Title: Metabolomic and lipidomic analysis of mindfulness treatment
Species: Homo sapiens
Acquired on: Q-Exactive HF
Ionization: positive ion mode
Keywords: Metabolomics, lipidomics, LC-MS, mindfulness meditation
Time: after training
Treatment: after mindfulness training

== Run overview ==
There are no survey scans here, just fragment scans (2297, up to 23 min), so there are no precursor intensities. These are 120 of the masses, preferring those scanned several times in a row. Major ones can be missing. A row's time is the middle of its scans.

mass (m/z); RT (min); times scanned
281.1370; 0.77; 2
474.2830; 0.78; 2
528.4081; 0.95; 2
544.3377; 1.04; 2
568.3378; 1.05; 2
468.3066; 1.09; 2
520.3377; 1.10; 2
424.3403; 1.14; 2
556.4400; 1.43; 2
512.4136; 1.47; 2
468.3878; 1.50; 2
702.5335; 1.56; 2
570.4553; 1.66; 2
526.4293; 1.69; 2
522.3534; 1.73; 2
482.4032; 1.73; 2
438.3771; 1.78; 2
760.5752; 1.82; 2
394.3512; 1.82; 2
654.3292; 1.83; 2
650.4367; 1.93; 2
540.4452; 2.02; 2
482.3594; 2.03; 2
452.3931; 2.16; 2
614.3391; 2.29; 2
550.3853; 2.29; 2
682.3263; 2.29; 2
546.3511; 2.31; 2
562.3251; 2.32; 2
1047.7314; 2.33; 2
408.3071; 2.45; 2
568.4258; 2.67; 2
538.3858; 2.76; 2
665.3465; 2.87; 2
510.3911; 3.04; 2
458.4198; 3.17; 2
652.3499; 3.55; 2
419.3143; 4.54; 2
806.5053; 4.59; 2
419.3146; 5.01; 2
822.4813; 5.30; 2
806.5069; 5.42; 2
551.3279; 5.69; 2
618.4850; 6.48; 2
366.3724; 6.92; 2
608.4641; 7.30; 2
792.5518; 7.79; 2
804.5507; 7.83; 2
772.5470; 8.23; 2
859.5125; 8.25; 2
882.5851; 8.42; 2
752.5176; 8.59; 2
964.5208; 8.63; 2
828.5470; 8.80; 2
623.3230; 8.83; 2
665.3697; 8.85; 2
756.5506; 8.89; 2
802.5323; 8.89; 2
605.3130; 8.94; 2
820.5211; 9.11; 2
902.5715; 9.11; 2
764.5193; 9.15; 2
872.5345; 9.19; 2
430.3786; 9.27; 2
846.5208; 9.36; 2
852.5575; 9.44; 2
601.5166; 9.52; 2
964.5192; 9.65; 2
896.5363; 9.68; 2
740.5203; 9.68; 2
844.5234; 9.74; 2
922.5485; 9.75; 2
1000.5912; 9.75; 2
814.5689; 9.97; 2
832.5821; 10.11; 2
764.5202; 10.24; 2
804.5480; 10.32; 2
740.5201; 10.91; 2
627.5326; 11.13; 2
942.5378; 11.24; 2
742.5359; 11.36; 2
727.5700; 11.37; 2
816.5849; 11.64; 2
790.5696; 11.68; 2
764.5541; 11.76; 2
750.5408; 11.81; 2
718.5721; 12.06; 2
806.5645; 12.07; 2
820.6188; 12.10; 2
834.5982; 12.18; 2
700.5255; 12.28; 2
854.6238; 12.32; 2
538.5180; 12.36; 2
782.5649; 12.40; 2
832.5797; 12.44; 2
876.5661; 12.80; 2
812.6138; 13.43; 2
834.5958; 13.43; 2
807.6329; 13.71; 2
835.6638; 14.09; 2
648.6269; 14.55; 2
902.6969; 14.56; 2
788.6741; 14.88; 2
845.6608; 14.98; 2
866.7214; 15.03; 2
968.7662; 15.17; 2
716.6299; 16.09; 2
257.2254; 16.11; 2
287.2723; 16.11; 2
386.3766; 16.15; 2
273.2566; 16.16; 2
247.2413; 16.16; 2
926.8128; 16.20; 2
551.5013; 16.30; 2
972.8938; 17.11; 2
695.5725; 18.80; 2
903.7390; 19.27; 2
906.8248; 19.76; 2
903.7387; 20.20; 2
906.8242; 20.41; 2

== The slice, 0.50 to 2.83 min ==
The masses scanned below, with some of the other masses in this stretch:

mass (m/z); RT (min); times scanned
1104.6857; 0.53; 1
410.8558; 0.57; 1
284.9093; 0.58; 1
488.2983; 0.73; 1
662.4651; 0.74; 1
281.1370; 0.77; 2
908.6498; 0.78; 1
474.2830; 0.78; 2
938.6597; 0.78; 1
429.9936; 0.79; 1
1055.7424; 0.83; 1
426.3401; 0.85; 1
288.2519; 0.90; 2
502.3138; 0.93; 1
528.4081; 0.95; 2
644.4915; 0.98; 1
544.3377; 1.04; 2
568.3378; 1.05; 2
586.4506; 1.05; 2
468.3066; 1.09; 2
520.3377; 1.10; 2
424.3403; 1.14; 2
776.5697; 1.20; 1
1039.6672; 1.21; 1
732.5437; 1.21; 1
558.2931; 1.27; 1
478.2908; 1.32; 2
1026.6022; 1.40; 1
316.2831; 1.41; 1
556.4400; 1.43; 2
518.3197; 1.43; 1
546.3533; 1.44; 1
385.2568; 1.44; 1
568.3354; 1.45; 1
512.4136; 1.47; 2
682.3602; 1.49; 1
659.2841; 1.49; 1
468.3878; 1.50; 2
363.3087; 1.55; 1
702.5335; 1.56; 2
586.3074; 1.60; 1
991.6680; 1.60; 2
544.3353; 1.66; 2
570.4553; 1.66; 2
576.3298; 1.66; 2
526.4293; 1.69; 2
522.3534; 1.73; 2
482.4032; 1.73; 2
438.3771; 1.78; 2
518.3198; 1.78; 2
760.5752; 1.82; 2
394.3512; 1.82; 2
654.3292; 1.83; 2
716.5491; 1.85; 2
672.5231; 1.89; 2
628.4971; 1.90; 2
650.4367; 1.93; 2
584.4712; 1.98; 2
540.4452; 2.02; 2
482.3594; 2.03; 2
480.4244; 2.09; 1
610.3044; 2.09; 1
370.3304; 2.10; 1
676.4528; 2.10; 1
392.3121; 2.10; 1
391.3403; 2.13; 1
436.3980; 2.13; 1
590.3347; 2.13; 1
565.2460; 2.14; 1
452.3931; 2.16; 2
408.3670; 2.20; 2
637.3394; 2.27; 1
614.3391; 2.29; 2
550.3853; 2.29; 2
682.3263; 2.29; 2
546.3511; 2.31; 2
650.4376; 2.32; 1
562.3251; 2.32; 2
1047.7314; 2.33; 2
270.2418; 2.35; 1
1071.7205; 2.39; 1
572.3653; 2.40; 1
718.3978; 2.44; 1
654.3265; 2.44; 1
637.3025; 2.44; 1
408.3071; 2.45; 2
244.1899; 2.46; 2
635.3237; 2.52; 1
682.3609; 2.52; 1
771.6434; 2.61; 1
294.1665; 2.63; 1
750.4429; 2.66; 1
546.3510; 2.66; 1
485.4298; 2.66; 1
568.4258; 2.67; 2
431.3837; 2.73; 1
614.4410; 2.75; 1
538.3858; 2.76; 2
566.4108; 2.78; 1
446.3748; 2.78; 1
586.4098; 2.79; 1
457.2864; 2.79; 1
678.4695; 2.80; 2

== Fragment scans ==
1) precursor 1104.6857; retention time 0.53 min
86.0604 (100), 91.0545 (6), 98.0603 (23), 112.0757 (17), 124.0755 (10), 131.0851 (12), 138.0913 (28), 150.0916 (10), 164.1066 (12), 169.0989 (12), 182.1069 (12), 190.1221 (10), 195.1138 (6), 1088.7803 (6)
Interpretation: Fragments with one fitting formula: 150.0916 C9H12NO+, 138.0913 C8H12NO+, 131.0851 C10H11+, 124.0755 C7H10NO+, 112.0757 C6H10NO+, 98.0603 C5H8NO+, 91.0545 C7H7+, 86.0604 C4H8NO+. Formula: undetermined. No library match.

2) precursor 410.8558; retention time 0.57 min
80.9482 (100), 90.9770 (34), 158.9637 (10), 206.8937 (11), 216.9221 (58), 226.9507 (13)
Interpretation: Reads as inorganic or metal-containing ion.

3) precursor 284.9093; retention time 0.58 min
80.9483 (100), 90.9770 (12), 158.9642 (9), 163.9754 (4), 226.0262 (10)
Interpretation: Reads as inorganic or metal-containing ion.

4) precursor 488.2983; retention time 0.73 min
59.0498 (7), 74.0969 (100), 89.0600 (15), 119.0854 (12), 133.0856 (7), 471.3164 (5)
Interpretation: Tentative formulas, best first: C28H42NO6+ 0.67. Assuming C28H42NO6+: assigned ions: 119.0854 C9H11+, 74.0969 C4H12N+, 59.0498 C3H7O+. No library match.

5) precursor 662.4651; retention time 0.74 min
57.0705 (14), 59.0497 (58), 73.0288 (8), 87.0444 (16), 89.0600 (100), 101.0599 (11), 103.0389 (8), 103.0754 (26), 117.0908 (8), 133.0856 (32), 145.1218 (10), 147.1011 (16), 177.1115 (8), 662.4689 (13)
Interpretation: Tentative composition C31H68NO13+. Class: Organooxygen compounds.
Ranked candidates for C31H64O13 [M+NH4]+: CCCCCCOCCOCCOCCOCCOCCOCCOCCOCCOCCOCCOCCOCCOC, p=0.49; not listed, p=0.51
Annotated peaks: 662.4689 = precursor; 177.1115 = C8H17O4+; 147.1011 = C7H15O3+; 145.1218 = C8H17O2+; 133.0856 = C6H13O3+; 117.0908 = C6H13O2+; 103.0754 = C5H11O2+; 103.0389 = C4H7O3+; 101.0599 = C5H9O2+; 89.0600 = C4H9O2+; 87.0444 = C4H7O2+; 73.0288 = C3H5O2+; 59.0497 = C3H7O+; 57.0705 = C4H9+

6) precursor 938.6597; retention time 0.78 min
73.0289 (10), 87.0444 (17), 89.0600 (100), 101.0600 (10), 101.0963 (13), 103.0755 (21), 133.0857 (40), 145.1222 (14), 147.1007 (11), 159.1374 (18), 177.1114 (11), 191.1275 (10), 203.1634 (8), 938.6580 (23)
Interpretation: Tentative composition C45H96NO18+.
Annotated peaks: 938.6580 = precursor; 203.1634 = C11H23O3+; 191.1275 = C9H19O4+; 177.1114 = C8H17O4+; 159.1374 = C9H19O2+; 147.1007 = C7H15O3+; 145.1222 = C8H17O2+; 133.0857 = C6H13O3+; 103.0755 = C5H11O2+; 101.0963 = C6H13O+; 101.0600 = C5H9O2+; 89.0600 = C4H9O2+; 87.0444 = C4H7O2+; 73.0289 = C3H5O2+

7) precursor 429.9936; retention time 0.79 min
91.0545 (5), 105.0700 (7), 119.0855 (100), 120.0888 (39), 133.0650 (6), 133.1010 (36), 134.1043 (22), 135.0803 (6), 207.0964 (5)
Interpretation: Fragments with one fitting formula: 135.0803 C9H11O+, 133.1010 C10H13+, 119.0855 C9H11+, 105.0700 C8H9+, 91.0545 C7H7+. Tentative formulas, best first: C19H14BrClN3O2+ 0.49. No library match.

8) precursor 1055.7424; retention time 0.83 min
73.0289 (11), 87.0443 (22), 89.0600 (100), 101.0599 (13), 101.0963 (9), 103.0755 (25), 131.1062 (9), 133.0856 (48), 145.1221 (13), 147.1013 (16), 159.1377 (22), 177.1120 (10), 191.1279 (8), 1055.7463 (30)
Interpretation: Fragments with one fitting formula: 103.0755 C5H11O2+, 101.0963 C6H13O+, 101.0599 C5H9O2+, 89.0600 C4H9O2+, 87.0443 C4H7O2+, 73.0289 C3H5O2+. Possible markers: 89.0600 (polyethylene glycol unit). Formula: undetermined. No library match.

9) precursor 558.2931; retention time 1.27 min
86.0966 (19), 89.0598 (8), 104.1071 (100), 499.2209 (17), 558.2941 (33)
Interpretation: Tentatively the lipid LPC 18:2 (C26H50NO7P, [M+K]+).
Annotated peaks: 558.2941 = precursor; 499.2209 = C23H41KO7P+ loss of C3H9N; 104.1071 = C5H14NO+; 86.0966 = C5H12N+

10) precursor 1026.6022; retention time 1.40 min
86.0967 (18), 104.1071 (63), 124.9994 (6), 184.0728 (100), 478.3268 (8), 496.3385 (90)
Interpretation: Fragments with one fitting formula: 104.1071 C5H14NO+, 86.0967 C5H12N+. Possible markers: 104.1071 (choline). Formula: undetermined. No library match.

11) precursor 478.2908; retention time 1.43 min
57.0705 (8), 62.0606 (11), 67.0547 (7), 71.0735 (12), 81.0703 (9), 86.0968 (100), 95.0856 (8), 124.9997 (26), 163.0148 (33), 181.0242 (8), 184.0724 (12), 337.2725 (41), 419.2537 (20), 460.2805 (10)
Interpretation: Tentative composition C23H45NO7P+.
Annotated peaks: 163.0148 = C5H8O4P+; 124.9997 = C2H6O4P+; 95.0856 = C7H11+; 86.0968 = C5H12N+; 81.0703 = C6H9+; 67.0547 = C5H7+; 62.0606 = C2H8NO+; 57.0705 = C4H9+

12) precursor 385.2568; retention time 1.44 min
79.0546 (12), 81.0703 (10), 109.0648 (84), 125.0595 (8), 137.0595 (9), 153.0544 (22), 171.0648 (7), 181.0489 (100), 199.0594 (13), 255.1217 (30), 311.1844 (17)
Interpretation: Likely formula C21H36O6 ([M+H]+, ion C21H37O6+). This scan alone may not settle the call.
Ranked candidates for C21H36O6 [M+H]+: tributyl cyclohexane-1,2,3-tricarboxylate, CCCCOC(=O)C1CCCC(C(=O)OCCCC)C1C(=O)OCCCC, p=0.20; tributyl cyclohexane-1,2,4-tricarboxylate, CCCCOC(=O)C1CCC(C(=O)OCCCC)C(C(=O)OCCCC)C1, p=0.13; tris(2-methylpropyl) cyclohexane-1,2,3-tricarboxylate, CC(C)COC(=O)C1CCCC(C(=O)OCC(C)C)C1C(=O)OCC(C)C, p=0.08; tributyl cyclohexane-1,3,5-tricarboxylate, CCCCOC(=O)C1CC(C(=O)OCCCC)CC(C(=O)OCCCC)C1, p=0.06; tris(2-methylpropyl) cyclohexane-1,2,4-tricarboxylate, CC(C)COC(=O)C1CCC(C(=O)OCC(C)C)C(C(=O)OCC(C)C)C1, p=0.05; not listed, p=0.48
Annotated peaks: 311.1844 = C17H27O5+ loss of C4H10O; 199.0594 = C9H11O5+; 181.0489 = C9H9O4+; 171.0648 = C8H11O4+; 153.0544 = C8H9O3+; 137.0595 = C8H9O2+; 125.0595 = C7H9O2+; 109.0648 = C7H9O+; 81.0703 = C6H9+; 79.0546 = C6H7+

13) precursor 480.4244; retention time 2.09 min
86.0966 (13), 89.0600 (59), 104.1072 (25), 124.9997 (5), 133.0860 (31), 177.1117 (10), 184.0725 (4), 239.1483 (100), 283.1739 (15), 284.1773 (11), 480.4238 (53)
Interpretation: Tentative composition C26H58NO6+.
Annotated peaks: 480.4238 = precursor; 239.1483 = C10H23O6+

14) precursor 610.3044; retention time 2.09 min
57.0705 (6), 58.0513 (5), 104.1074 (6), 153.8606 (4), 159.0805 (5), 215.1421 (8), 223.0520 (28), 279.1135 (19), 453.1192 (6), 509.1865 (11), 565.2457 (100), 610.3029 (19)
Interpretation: Fragments with one fitting formula: 104.1074 C5H14NO+, 57.0705 C4H9+. Formula: undetermined. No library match.

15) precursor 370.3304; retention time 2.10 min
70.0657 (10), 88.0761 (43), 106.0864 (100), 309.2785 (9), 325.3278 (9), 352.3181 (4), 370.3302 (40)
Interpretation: Level 3: C22H43NO3 | [M+H]+ | FA 18:1 amide of diethanolamine or isomer.
Annotated peaks: 370.3302 = precursor; 309.2785 = C20H37O2+ loss of C2H7NO; 106.0864 = C4H12NO2+; 88.0761 = C4H10NO+; 70.0657 = C4H8N+

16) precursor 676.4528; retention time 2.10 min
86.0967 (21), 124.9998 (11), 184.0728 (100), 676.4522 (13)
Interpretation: Tentative composition C35H67NO9P+.
Annotated peaks: 676.4522 = precursor; 184.0728 = C5H15NO4P+; 124.9998 = C2H6O4P+; 86.0967 = C5H12N+

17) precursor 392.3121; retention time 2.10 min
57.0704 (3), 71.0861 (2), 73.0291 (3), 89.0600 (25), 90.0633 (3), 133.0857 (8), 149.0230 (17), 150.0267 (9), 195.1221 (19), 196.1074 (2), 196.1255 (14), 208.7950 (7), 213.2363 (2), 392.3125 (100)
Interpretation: Comes out with scan 15, and the two masses fit one molecule, C22H43NO3, as [M+H]+ there and [M+Na]+ here. So this ion is probably C22H43NNaO3+.

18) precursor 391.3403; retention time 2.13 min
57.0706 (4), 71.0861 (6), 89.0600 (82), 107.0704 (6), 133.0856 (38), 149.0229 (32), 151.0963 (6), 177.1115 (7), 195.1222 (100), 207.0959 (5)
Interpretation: [M+H]+ of C22H46O5; probably 2-[2-[2-(2-tetradecoxyethoxy)ethoxy]ethoxy]ethanol, CCCCCCCCCCCCCCOCCOCCOCCOCCO or a near isomer.
Annotated peaks: 195.1222 = C8H19O5+; 151.0963 = C6H15O4+; 107.0704 = C4H11O3+; 71.0861 = C5H11+; 57.0706 = C4H9+

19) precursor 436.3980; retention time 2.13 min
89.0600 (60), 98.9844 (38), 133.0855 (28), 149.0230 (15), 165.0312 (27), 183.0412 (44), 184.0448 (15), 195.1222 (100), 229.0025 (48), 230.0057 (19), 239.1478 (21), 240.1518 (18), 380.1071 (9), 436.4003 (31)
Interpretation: Tentatively 2-[2-[2-(2-hexadecoxyethoxy)ethoxy]ethoxy]ethanol, CCCCCCCCCCCCCCCCOCCOCCOCCOCCO or a related isomer (C24H50O5, [M+NH4]+).

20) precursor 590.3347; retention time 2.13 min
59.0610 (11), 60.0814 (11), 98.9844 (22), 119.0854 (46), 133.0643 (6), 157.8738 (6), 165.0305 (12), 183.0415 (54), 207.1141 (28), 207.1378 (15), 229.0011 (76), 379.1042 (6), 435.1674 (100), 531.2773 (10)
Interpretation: Fragments with one fitting formula: 119.0854 C9H11+, 60.0814 C3H10N+, 59.0610 C2H7N2+. Formula: undetermined. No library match.

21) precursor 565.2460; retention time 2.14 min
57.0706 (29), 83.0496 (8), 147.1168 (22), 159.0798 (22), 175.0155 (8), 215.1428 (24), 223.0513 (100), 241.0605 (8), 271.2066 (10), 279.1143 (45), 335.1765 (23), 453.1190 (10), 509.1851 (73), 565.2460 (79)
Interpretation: Tentative composition C29H43O7P2+.
Annotated peaks: 565.2460 = precursor; 509.1851 = C25H35O7P2+ loss of C4H8; 335.1765 = C19H28O3P+; 279.1143 = C15H20O3P+; 271.2066 = C19H27O+; 223.0513 = C11H12O3P+; 215.1428 = C15H19O+; 175.0155 = C6H8O4P+; 159.0798 = C11H11O+; 147.1168 = C11H15+; 83.0496 = C5H7O+; 57.0706 = C4H9+

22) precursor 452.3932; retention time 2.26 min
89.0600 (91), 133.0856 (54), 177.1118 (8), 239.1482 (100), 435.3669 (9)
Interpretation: [M+NH4]+ of C24H50O6; probably CCCCCCCCCCCCCCOCCOCCOCCOCCOCCO or a near isomer. Class: Organooxygen compounds.
Annotated peaks: 435.3669 = C24H51O6+ loss of NH3; 239.1482 = C10H23O6+

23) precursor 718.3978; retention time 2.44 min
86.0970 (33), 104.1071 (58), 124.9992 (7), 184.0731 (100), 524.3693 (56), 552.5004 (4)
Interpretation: Fragments with one fitting formula: 104.1071 C5H14NO+, 86.0970 C5H12N+. Possible markers: 104.1071 (choline). Formula: undetermined. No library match.

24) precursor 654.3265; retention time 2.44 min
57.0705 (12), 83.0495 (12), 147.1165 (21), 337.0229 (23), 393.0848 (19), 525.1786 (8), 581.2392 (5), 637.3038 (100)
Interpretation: Tentatively CC(C)(C)c1ccc(OP2(=O)OCC3(CO2)COP(=O)(Oc2ccc(C(C)(C)C)cc2C(C)(C)C)OC3)c(C(C)(C)C)c1 (C33H50O8P2, [M+NH4]+).
Ranked candidates for C33H50O8P2 [M+NH4]+: CC(C)(C)c1ccc(OP2(=O)OCC3(CO2)COP(=O)(Oc2ccc(C(C)(C)C)cc2C(C)(C)C)OC3)c(C(C)(C)C)c1, p=0.61; not listed, p=0.39
Annotated peaks: 637.3038 = C33H51O8P2+ loss of NH3; 525.1786 = C25H35O8P2+; 393.0848 = C15H23O8P2+; 337.0229 = C11H15O8P2+; 147.1165 = C11H15+; 83.0495 = C5H7O+; 57.0705 = C4H9+

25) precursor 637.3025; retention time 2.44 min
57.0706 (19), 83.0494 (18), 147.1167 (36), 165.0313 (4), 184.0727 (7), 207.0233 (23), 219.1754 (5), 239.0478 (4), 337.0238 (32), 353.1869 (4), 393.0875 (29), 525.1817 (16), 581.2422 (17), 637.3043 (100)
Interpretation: Tentative composition C33H51O8P2+.
Annotated peaks: 637.3043 = precursor; 581.2422 = C29H43O8P2+ loss of C4H8; 525.1817 = C25H35O8P2+; 393.0875 = C15H23O8P2+; 353.1869 = C19H30O4P+; 337.0238 = C11H15O8P2+; 239.0478 = C11H12O4P+; 219.1754 = C15H23O+; 165.0313 = C5H10O4P+; 147.1167 = C11H15+; 83.0494 = C5H7O+; 57.0706 = C4H9+

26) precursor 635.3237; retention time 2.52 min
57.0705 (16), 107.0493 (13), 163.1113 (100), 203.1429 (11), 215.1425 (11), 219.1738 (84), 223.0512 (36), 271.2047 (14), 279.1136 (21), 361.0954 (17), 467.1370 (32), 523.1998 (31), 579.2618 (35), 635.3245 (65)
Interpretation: Neutral losses: C4H8 to 579.2618. Fragments with one fitting formula: 107.0493 C7H7O+, 57.0705 C4H9+. Formula: undetermined. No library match.

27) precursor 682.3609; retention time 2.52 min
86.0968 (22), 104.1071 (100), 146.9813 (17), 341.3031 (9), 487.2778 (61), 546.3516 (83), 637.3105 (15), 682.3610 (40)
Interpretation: Fragments with one fitting formula: 104.1071 C5H14NO+, 86.0968 C5H12N+. Possible markers: 104.1071 (choline). Formula: undetermined. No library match.

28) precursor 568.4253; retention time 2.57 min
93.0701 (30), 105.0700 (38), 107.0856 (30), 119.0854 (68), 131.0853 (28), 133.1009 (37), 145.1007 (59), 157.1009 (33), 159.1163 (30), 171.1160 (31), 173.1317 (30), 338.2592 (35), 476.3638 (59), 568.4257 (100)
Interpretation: Fragments with one fitting formula: 159.1163 C12H15+, 157.1009 C12H13+, 145.1007 C11H13+, 133.1009 C10H13+, 131.0853 C10H11+, 119.0854 C9H11+, 107.0856 C8H11+, 105.0700 C8H9+, 93.0701 C7H9+. Formula: undetermined. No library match.

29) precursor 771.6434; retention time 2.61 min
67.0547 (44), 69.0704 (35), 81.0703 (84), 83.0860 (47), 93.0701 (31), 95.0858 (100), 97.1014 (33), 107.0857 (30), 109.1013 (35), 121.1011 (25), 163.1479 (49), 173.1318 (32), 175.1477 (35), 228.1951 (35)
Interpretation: Fragments with one fitting formula: 163.1479 C12H19+, 121.1011 C9H13+, 109.1013 C8H13+, 107.0857 C8H11+, 97.1014 C7H13+, 95.0858 C7H11+, 93.0701 C7H9+, 83.0860 C6H11+, 81.0703 C6H9+, 69.0704 C5H9+, 67.0547 C5H7+. Formula: undetermined. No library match.

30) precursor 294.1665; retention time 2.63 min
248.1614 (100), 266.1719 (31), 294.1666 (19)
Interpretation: The ion is C14H25NNaO4+. This scan alone may not settle the call.
Annotated peaks: 294.1666 = precursor; 266.1719 = C13H25NNaO3+ loss of CO; 248.1614 = C13H23NNaO2+ loss of CH2O2

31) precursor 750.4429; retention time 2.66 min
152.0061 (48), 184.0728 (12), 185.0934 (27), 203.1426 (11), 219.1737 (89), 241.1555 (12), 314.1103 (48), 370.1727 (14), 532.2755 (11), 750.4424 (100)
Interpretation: Tentatively CC(C)(C)c1cc(Cn2c(=O)n(Cc3cc(C(C)(C)C)c(O)c(C(C)(C)C)c3)c(=O)n(Cc3cc(C(C)(C)C)c(O)c(C(C)(C)C)c3)c2=O)ccc1O (C44H61N3O6, [M+Na]+).
Ranked candidates for C44H61N3O6 [M+Na]+: CC(C)(C)c1cc(Cn2c(=O)n(Cc3cc(C(C)(C)C)c(O)c(C(C)(C)C)c3)c(=O)n(Cc3cc(C(C)(C)C)c(O)c(C(C)(C)C)c3)c2=O)ccc1O, p=0.62; not listed, p=0.38
Annotated peaks: 750.4424 = precursor; 370.1727 = C18H25N3NaO4+; 314.1103 = C14H17N3NaO4+; 219.1737 = C15H23O+; 203.1426 = C14H19O+; 185.0934 = C11H14NaO+; 152.0061 = C3H3N3NaO3+

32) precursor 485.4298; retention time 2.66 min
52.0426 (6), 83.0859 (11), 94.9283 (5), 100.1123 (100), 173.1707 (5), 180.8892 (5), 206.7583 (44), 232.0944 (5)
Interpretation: Tentative composition C28H57N2O4+.
Annotated peaks: 100.1123 = C6H14N+; 83.0859 = C6H11+

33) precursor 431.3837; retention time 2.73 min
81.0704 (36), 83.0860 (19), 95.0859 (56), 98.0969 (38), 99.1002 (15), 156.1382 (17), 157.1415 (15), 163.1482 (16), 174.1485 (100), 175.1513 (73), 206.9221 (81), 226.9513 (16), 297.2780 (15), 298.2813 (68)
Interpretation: Fragments with one fitting formula: 163.1482 C12H19+, 156.1382 C9H18NO+, 98.0969 C6H12N+, 95.0859 C7H11+, 83.0860 C6H11+, 81.0704 C6H9+. Formula: undetermined. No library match.

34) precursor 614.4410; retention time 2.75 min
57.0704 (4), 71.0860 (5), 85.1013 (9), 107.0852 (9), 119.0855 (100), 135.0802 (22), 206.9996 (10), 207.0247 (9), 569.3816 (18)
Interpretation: Fragments with one fitting formula: 119.0855 C9H11+, 107.0852 C8H11+, 85.1013 C6H13+, 71.0860 C5H11+. Formula: undetermined. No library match.

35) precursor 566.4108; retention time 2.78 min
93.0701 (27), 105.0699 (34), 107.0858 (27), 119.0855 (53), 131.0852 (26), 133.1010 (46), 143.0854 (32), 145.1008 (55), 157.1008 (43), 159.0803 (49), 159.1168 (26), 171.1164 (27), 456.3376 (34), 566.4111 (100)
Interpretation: Fragments with one fitting formula: 171.1164 C13H15+, 159.1168 C12H15+, 157.1008 C12H13+, 145.1008 C11H13+, 143.0854 C11H11+, 133.1010 C10H13+, 131.0852 C10H11+, 119.0855 C9H11+, 107.0858 C8H11+, 105.0699 C8H9+, 93.0701 C7H9+. Formula: undetermined. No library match.

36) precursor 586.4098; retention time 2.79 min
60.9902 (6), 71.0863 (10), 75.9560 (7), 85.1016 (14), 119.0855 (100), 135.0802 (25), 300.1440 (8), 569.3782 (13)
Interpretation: Fragments with one fitting formula: 119.0855 C9H11+, 85.1016 C6H13+, 71.0863 C5H11+. Tentative formulas, best first: C35H56NO6+ 0.33. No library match.

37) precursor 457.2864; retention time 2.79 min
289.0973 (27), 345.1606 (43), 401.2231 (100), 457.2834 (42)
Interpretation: Likely formula C28H41O3P ([M+H]+, ion C28H42O3P+).
Ranked candidates for C28H41O3P [M+H]+: CC(C)(C)c1cc(C(C)(C)C)c2op(O)oc3c(C(C)(C)C)cc(C(C)(C)C)cc3c2c1, p=0.27; not listed, p=0.73
Annotated peaks: 457.2834 = precursor; 401.2231 = C24H34O3P+ loss of C4H8; 345.1606 = C20H26O3P+

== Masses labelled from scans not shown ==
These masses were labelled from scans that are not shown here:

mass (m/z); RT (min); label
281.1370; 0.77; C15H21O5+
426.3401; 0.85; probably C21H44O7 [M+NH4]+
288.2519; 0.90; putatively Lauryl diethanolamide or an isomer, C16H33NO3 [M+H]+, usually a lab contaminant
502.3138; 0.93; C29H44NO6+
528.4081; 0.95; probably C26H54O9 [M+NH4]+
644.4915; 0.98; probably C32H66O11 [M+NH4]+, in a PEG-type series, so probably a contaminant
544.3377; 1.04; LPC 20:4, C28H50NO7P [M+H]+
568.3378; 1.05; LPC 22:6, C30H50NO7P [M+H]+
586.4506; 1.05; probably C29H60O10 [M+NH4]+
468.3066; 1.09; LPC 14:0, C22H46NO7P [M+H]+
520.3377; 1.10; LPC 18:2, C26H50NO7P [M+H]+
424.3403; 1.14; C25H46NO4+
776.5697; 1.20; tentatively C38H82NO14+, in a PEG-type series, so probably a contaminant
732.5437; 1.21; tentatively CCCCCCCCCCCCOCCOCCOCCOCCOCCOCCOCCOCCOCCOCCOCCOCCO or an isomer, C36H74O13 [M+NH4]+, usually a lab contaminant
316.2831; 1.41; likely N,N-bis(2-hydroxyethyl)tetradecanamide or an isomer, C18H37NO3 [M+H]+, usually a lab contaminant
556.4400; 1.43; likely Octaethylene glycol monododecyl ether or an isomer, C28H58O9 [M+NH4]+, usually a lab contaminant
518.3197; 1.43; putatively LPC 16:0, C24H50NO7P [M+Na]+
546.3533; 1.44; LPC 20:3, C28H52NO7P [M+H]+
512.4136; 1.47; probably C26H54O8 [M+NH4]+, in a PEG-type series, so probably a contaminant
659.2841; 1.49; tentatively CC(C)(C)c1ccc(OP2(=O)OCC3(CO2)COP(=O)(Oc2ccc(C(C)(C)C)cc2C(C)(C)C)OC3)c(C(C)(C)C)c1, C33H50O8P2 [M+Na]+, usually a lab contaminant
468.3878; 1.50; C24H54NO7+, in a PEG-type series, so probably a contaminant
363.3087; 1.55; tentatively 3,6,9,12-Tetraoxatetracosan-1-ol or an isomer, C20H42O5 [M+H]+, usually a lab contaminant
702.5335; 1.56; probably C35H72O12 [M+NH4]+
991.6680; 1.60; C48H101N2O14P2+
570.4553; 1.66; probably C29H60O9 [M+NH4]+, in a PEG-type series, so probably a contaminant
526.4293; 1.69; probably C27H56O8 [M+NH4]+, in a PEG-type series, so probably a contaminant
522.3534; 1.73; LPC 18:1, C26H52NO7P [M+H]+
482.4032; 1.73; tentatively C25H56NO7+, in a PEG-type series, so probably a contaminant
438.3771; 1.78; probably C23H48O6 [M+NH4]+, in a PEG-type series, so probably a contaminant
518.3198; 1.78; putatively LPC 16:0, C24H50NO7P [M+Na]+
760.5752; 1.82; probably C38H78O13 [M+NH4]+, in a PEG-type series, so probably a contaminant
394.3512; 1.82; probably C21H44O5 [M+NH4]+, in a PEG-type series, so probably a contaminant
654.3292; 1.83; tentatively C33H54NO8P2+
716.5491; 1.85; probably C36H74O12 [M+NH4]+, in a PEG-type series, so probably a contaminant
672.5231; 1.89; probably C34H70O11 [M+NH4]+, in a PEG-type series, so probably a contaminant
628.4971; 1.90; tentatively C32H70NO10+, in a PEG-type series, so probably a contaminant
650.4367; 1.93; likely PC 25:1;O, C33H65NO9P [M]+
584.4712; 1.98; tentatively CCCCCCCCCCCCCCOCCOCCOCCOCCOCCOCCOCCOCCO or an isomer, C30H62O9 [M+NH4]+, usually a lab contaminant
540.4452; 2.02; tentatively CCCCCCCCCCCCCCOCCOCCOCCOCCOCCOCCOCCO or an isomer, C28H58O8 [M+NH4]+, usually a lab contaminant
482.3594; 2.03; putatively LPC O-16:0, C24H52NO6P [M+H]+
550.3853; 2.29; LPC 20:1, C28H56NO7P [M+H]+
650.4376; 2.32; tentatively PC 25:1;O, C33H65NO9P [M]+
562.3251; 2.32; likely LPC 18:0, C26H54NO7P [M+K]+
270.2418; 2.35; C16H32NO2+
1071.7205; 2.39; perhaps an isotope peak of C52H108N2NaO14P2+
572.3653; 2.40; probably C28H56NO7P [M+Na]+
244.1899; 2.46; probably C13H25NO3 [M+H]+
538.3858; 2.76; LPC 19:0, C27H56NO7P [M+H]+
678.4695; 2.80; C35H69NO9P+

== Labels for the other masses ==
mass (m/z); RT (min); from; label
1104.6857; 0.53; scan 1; unknown
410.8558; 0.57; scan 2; probably an inorganic or metal-containing ion
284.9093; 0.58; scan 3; probably an inorganic or metal-containing ion
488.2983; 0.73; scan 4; unknown
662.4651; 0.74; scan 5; tentatively C31H68NO13+
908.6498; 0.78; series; probably an ethoxylated polymer, one of a series with steps of C2H4O
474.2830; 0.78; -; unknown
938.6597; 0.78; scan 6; tentatively C45H96NO18+
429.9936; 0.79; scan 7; unknown
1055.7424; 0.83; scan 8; unknown
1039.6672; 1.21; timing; probably [2M+H]+ of the molecule that gives 558.2931 (tentatively LPC 18:2)
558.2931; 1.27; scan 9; tentatively LPC 18:2, C26H50NO7P [M+K]+
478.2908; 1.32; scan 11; tentatively C23H45NO7P+
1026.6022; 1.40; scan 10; unknown
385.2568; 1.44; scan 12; probably C21H36O6 [M+H]+
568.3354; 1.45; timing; probably [M+Na]+ of the molecule that gives 546.3533 (LPC 20:3)
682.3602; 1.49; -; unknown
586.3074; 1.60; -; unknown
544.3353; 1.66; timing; probably [M+Na]+ of the molecule that gives 522.3534 (LPC 18:1)
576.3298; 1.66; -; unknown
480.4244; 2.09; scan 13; tentatively C26H58NO6+
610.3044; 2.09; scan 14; unknown
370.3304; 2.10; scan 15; tentatively FA 18:1 amide of diethanolamine or an isomer, C22H43NO3 [M+H]+, usually a lab contaminant
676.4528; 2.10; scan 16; tentatively C35H67NO9P+
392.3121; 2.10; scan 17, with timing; probably [M+Na]+ of the molecule that gives 370.3304 (tentatively FA 18:1 amide of diethanolamine or an isomer), usually a lab contaminant
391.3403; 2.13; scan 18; likely 2-[2-[2-(2-tetradecoxyethoxy)ethoxy]ethoxy]ethanol or an isomer, C22H46O5 [M+H]+, usually a lab contaminant
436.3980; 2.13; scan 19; tentatively 2-[2-[2-(2-hexadecoxyethoxy)ethoxy]ethoxy]ethanol or an isomer, C24H50O5 [M+NH4]+, usually a lab contaminant
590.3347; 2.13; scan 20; unknown
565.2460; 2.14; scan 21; tentatively C29H43O7P2+
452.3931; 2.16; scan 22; likely CCCCCCCCCCCCCCOCCOCCOCCOCCOCCO or an isomer, C24H50O6 [M+NH4]+, usually a lab contaminant
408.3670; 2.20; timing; probably [M+NH4]+ of the molecule that gives 391.3403 (C22H46O5), usually a lab contaminant
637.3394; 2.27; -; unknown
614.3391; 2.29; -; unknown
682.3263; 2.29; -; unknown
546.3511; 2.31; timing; probably [M+Na]+ of the molecule that gives 562.3251 (likely LPC 18:0)
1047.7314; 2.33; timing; probably [2M+H]+ of the molecule that gives 562.3251 (likely LPC 18:0)
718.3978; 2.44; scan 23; unknown
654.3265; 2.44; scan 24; tentatively CC(C)(C)c1ccc(OP2(=O)OCC3(CO2)COP(=O)(Oc2ccc(C(C)(C)C)cc2C(C)(C)C)OC3)c(C(C)(C)C)c1, C33H50O8P2 [M+NH4]+, usually a lab contaminant
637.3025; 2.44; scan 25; tentatively C33H51O8P2+
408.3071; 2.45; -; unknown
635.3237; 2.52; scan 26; unknown
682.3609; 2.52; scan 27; unknown
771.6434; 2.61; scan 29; unknown
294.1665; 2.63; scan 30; probably C14H25NNaO4+
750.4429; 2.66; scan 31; tentatively CC(C)(C)c1cc(Cn2c(=O)n(Cc3cc(C(C)(C)C)c(O)c(C(C)(C)C)c3)c(=O)n(Cc3cc(C(C)(C)C)c(O)c(C(C)(C)C)c3)c2=O)ccc1O, C44H61N3O6 [M+Na]+, usually a lab contaminant
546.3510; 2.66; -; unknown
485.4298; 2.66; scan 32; tentatively C28H57N2O4+
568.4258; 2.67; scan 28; unknown
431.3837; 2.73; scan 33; unknown
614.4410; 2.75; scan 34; unknown
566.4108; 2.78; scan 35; unknown
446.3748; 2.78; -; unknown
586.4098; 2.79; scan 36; unknown
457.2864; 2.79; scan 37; probably C28H41O3P [M+H]+

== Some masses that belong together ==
- At 1.27 min, 2 masses probably come from one molecule, tentatively LPC 18:2 (C26H50NO7P): 558.2931 [M+K]+ and 1039.6672 [2M+H]+.
- At 1.44 min, 2 masses probably come from one molecule, LPC 20:3 (C28H52NO7P): 546.3533 [M+H]+ and 568.3354 [M+Na]+.
- At 1.73 min, 2 masses probably come from one molecule, LPC 18:1 (C26H52NO7P): 522.3534 [M+H]+ and 544.3353 [M+Na]+.
- At 2.10 min, 2 masses probably come from one molecule, tentatively FA 18:1 amide of diethanolamine or an isomer (C22H43NO3), usually a lab contaminant: 370.3304 [M+H]+ and 392.3121 [M+Na]+.
- At 2.13 min, 2 masses probably come from one molecule, likely 2-[2-[2-(2-tetradecoxyethoxy)ethoxy]ethoxy]ethanol or an isomer (C22H46O5), usually a lab contaminant: 391.3403 [M+H]+ and 408.3670 [M+NH4]+.
- At 2.32 min, 3 masses probably come from one molecule, likely LPC 18:0 (C26H54NO7P): 562.3251 [M+K]+, 546.3511 [M+Na]+ and 1047.7314 [2M+H]+.